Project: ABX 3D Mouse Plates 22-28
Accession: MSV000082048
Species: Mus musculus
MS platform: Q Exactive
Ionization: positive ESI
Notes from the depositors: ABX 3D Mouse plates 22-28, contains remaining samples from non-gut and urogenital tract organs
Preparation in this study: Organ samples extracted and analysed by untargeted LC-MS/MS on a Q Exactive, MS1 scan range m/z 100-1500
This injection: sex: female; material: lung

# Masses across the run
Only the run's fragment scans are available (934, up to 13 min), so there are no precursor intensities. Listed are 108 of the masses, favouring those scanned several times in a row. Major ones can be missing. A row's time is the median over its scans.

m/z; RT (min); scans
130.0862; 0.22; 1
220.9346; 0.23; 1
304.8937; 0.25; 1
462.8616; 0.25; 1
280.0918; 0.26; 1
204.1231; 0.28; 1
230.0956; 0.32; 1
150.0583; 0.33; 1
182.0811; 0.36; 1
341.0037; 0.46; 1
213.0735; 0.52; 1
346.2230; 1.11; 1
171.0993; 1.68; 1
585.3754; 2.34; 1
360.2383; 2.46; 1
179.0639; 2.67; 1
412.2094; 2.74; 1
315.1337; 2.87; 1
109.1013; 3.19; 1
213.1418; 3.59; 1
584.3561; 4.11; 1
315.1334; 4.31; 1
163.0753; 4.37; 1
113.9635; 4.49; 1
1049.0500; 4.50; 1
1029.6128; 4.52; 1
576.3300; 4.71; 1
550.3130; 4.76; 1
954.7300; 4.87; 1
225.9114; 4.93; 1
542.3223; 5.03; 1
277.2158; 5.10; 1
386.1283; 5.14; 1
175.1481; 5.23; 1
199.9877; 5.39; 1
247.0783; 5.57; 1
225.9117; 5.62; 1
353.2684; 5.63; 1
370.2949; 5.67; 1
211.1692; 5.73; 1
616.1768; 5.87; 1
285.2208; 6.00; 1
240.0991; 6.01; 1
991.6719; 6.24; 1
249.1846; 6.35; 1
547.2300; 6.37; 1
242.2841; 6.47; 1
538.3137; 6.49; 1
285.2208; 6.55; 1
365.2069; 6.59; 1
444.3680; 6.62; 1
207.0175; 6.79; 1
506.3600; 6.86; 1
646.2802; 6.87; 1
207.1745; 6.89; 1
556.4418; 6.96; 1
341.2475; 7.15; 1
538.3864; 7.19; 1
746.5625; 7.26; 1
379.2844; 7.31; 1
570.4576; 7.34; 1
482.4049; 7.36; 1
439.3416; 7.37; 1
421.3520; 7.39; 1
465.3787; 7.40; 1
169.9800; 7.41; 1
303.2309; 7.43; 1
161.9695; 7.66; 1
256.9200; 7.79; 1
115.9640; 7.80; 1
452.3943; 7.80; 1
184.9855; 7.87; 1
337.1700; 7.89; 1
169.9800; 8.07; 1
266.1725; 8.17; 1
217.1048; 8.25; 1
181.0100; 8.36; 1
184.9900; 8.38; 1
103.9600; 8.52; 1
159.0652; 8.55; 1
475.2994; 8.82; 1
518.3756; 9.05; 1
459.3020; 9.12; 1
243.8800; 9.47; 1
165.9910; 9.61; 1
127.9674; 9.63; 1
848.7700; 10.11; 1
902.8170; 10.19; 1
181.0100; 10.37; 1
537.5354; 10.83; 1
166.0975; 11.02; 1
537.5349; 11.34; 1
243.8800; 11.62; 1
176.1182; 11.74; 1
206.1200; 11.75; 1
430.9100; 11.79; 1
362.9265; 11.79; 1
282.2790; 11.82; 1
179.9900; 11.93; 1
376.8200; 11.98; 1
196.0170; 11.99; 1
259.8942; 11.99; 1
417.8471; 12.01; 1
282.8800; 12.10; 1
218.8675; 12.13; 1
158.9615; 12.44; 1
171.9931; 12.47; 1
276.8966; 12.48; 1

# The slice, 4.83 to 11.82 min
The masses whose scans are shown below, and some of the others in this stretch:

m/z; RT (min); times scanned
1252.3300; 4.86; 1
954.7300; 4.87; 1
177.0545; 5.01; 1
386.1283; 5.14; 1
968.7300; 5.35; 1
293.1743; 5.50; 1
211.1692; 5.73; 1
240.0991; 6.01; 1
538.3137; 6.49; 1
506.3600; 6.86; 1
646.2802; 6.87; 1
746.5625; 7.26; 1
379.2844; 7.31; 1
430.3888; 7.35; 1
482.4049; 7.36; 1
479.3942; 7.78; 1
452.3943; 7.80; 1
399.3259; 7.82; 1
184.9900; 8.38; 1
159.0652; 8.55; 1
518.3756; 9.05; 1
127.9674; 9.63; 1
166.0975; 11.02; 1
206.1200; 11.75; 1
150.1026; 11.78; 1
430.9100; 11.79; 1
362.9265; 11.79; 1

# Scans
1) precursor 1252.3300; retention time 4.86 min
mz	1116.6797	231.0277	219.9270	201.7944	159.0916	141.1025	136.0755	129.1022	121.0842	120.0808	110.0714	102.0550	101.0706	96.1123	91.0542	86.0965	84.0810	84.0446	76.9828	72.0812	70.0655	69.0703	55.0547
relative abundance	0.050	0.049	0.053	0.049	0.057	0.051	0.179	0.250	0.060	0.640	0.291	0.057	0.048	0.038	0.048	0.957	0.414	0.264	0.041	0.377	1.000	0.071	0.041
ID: Low-mass fragments fit 159.0916 C10H11N2+, 141.1025 C7H13N2O+, 136.0755 C8H10NO+, 129.1022 C6H13N2O+, 120.0808 C8H10N+, 110.0714 C5H8N3+, 102.0550 C4H8NO2+, 86.0965 C5H12N+, 84.0810 C5H10N+, 84.0446 C4H6NO+, 72.0812 C4H10N+, 70.0655 C4H8N+, 69.0703 C5H9+. Possible markers: 136.0755 (tyrosine immonium), 120.0808 (phenylalanine immonium), 110.0714 (histidine immonium). No formula scored well. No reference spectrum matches.

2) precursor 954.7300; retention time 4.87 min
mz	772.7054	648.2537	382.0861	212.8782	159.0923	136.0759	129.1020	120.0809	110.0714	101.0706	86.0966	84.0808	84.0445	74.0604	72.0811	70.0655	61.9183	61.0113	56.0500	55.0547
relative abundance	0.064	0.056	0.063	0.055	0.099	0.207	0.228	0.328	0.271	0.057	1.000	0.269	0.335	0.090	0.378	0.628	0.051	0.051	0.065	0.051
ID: Low-mass fragments fit 136.0759 C8H10NO+, 129.1020 C6H13N2O+, 120.0809 C8H10N+, 110.0714 C5H8N3+, 101.0706 C4H9N2O+, 86.0966 C5H12N+, 84.0808 C5H10N+, 84.0445 C4H6NO+, 74.0604 C3H8NO+, 72.0811 C4H10N+, 70.0655 C4H8N+, 56.0500 C3H6N+, 55.0547 C4H7+. Possible markers: 136.0759 (tyrosine immonium), 120.0809 (phenylalanine immonium), 110.0714 (histidine immonium). No formula scored well. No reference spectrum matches.

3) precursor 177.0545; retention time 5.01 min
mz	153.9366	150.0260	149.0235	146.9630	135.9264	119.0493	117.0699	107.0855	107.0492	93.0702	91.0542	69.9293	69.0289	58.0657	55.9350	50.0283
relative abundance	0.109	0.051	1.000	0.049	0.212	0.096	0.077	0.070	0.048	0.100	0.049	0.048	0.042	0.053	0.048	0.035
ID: Ion formula C10H9O3+; adduct and structure open. Confidence 0.99.
Assigned peaks:
- m/z 91.0542 C7H7+ (C3H2O3 lost)
- m/z 93.0702 C7H9+ (C3O3 lost)
- m/z 107.0492 C7H7O+ (C3H2O2 lost)
- m/z 119.0493 C8H7O+ (C2H2O2 lost)
- m/z 149.0235 C8H5O3+ (C2H4 lost)
Candidates for C10H10O4 [M+H-H2O]+, with the chance of each:
- 0.26 Monoethyl phthalate, CCOC(=O)c1ccccc1C(=O)O
- 0.74 something else

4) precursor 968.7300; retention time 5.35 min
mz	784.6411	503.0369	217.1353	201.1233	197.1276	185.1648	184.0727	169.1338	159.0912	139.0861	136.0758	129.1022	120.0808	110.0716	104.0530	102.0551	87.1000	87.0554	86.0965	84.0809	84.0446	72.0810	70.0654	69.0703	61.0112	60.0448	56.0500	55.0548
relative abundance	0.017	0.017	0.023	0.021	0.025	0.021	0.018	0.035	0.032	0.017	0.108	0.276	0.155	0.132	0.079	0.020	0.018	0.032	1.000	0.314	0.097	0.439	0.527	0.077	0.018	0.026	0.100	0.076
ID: Low-mass fragments fit 136.0758 C8H10NO+, 129.1022 C6H13N2O+, 120.0808 C8H10N+, 110.0716 C5H8N3+, 86.0965 C5H12N+, 84.0809 C5H10N+, 84.0446 C4H6NO+, 72.0810 C4H10N+, 70.0654 C4H8N+, 69.0703 C5H9+, 56.0500 C3H6N+, 55.0548 C4H7+. Possible markers: 120.0808 (phenylalanine immonium), 84.0809 (lysine or pipecolate immonium), 70.0654 (proline immonium). No formula scored well. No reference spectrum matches.

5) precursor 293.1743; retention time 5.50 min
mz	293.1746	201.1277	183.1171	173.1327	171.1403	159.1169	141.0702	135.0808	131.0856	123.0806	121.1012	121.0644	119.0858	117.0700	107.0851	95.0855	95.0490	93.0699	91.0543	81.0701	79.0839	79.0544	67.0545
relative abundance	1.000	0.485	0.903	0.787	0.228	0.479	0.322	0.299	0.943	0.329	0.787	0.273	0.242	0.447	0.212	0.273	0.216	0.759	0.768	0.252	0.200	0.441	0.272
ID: Ion formula C17H25O4+; adduct and structure open. Confidence 0.99.
Assigned peaks:
- m/z 67.0545 C5H7+
- m/z 79.0544 C6H7+
- m/z 81.0701 C6H9+
- m/z 91.0543 C7H7+
- m/z 93.0699 C7H9+
- m/z 95.0490 C6H7O+
- m/z 95.0855 C7H11+
- m/z 107.0851 C8H11+
- m/z 117.0700 C9H9+
- m/z 119.0858 C9H11+
- m/z 121.0644 C8H9O+
- m/z 121.1012 C9H13+
- m/z 123.0806 C8H11O+
- m/z 131.0856 C10H11+
- m/z 135.0808 C9H11O+
- m/z 141.0702 C11H9+
- m/z 159.1169 C12H15+
- m/z 173.1327 C13H17+
- m/z 183.1171 C14H15+
- m/z 201.1277 C14H17O+ (C3H8O3 lost)
- m/z 293.1746 C17H25O4+ (precursor)

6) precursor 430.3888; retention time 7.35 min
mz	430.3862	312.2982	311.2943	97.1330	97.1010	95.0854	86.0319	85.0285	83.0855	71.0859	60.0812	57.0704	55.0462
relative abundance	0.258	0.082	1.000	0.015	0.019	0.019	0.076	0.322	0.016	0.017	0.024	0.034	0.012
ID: Ion formula probably C25H52NO4+. Confidence 0.87.
Assigned peaks:
- m/z 85.0285 C4H5O2+
- m/z 311.2943 C20H39O2+
- m/z 430.3862 C25H52NO4+ (precursor)

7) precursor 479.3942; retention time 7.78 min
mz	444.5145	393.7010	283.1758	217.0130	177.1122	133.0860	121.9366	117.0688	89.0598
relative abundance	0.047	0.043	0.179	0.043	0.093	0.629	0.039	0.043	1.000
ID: C26H55O7+; most likely C26H54O7 as [M+H]+. No structure assigned. Confidence 0.97.
Assigned peaks:
- m/z 283.1758 C12H27O7+
Candidates for C26H54O7 [M+H]+, with the chance of each:
- 0.29 3,6,9,12,15,18-Hexaoxadotriacontan-1-ol, CCCCCCCCCCCCCCOCCOCCOCCOCCOCCOCCO
- 0.05 CCCCCCCCCCCCC(C)OCCOCCOCCOCCOCCOCCO (in silico)
- 0.66 something else

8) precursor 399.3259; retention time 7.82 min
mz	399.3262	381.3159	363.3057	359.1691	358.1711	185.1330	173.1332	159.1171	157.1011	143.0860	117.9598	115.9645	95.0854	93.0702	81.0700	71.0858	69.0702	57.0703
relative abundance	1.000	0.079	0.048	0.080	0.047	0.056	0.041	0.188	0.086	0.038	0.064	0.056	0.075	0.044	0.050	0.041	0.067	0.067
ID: Ion formula C27H43O2+; adduct and structure open. Confidence 1.00. Likely class: Steroids and steroid derivatives.
Assigned peaks:
- m/z 57.0703 C4H9+
- m/z 69.0702 C5H9+
- m/z 71.0858 C5H11+
- m/z 81.0700 C6H9+
- m/z 93.0702 C7H9+
- m/z 95.0854 C7H11+
- m/z 143.0860 C11H11+
- m/z 157.1011 C12H13+
- m/z 159.1171 C12H15+
- m/z 173.1332 C13H17+
- m/z 185.1330 C14H17+
- m/z 363.3057 C27H39+ (2 H2O lost)
- m/z 381.3159 C27H41O+ (H2O lost)
- m/z 399.3262 C27H43O2+ (precursor)
Candidates, with the chance of each:
- 0.14 CC(C)CCCC(C)C1CC=C2C3=C(CCC21C)C1(C)CCC(O)CC1CC3=O as [M+H]+
- 0.05 CC(C)CCCC(C)C1CCC2C3=C(CCC21C)C1(C)CCC(O)CC1(O)C(O)C3O as [M+H-2H2O]+
- 0.03 CC(C)CCCC(C)C1CCC2C3=CC=C4CC5(O)OC5CC4(C)C3CCC21C as [M+H]+
- 0.03 astropectenol B, CC(C)CCCC(C)C1CC2(O)OOC3CC4CC(O)CCC4(C)C4CCC1(C)C2C34 as [M+H-2H2O]+
- 0.75 something else

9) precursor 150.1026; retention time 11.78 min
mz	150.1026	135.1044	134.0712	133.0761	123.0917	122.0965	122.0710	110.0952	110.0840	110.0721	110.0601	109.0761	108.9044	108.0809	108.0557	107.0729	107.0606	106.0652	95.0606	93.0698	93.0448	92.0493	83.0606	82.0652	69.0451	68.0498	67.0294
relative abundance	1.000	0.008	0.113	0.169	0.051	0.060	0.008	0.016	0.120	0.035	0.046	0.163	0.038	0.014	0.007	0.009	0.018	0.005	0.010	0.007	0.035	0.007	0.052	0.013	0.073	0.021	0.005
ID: Ion formula C8H12N3+; adduct and structure open. Confidence 1.00.
Assigned peaks:
- m/z 68.0498 C4H6N+ (C4H6N2 lost)
- m/z 69.0451 C3H5N2+ (C5H7N lost)
- m/z 82.0652 C5H8N+ (C3H4N2 lost)
- m/z 83.0606 C4H7N2+ (C4H5N lost)
- m/z 92.0493 C6H6N+ (C2H6N2 lost)
- m/z 93.0448 C5H5N2+ (C3H7N lost)
- m/z 93.0698 C7H9+ (CH3N3 lost)
- m/z 95.0606 C5H7N2+ (C3H5N lost)
- m/z 107.0606 C6H7N2+ (C2H5N lost)
- m/z 108.0557 C5H6N3+ (C3H6 lost)
- m/z 108.0809 C7H10N+ (CH2N2 lost)
- m/z 109.0761 C6H9N2+ (C2H3N lost)
- m/z 110.0721 C5H8N3+ (C3H4 lost)
- m/z 122.0710 C6H8N3+ (C2H4 lost)
- m/z 123.0917 C7H11N2+ (HCN lost)
- m/z 133.0761 C8H9N2+ (NH3 lost)
- m/z 134.0712 C7H8N3+ (CH4 lost)
- m/z 150.1026 C8H12N3+ (precursor)

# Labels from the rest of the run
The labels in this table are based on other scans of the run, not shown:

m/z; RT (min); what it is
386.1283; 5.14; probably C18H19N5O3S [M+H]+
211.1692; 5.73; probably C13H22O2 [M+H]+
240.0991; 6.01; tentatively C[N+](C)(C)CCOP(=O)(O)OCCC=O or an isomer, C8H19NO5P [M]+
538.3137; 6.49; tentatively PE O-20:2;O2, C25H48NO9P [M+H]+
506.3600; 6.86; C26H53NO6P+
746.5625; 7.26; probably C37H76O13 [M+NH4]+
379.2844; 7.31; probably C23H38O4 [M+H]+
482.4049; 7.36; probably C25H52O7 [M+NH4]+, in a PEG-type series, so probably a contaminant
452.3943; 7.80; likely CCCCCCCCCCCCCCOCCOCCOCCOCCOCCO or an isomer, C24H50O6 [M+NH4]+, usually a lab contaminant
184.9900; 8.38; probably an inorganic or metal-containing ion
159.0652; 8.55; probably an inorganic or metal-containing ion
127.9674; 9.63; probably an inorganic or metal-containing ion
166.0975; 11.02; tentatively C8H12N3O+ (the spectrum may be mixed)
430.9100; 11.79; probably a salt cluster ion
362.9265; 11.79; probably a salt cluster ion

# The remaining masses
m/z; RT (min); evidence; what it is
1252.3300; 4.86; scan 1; not assigned
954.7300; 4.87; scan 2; not assigned
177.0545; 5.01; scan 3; C10H9O3+
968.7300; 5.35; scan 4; not assigned
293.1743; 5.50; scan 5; C17H25O4+
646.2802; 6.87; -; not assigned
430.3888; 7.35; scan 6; tentatively C25H52NO4+
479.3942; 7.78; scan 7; probably C26H54O7 [M+H]+
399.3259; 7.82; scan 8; C27H43O2+
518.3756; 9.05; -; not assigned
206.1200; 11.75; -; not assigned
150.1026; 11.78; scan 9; C8H12N3+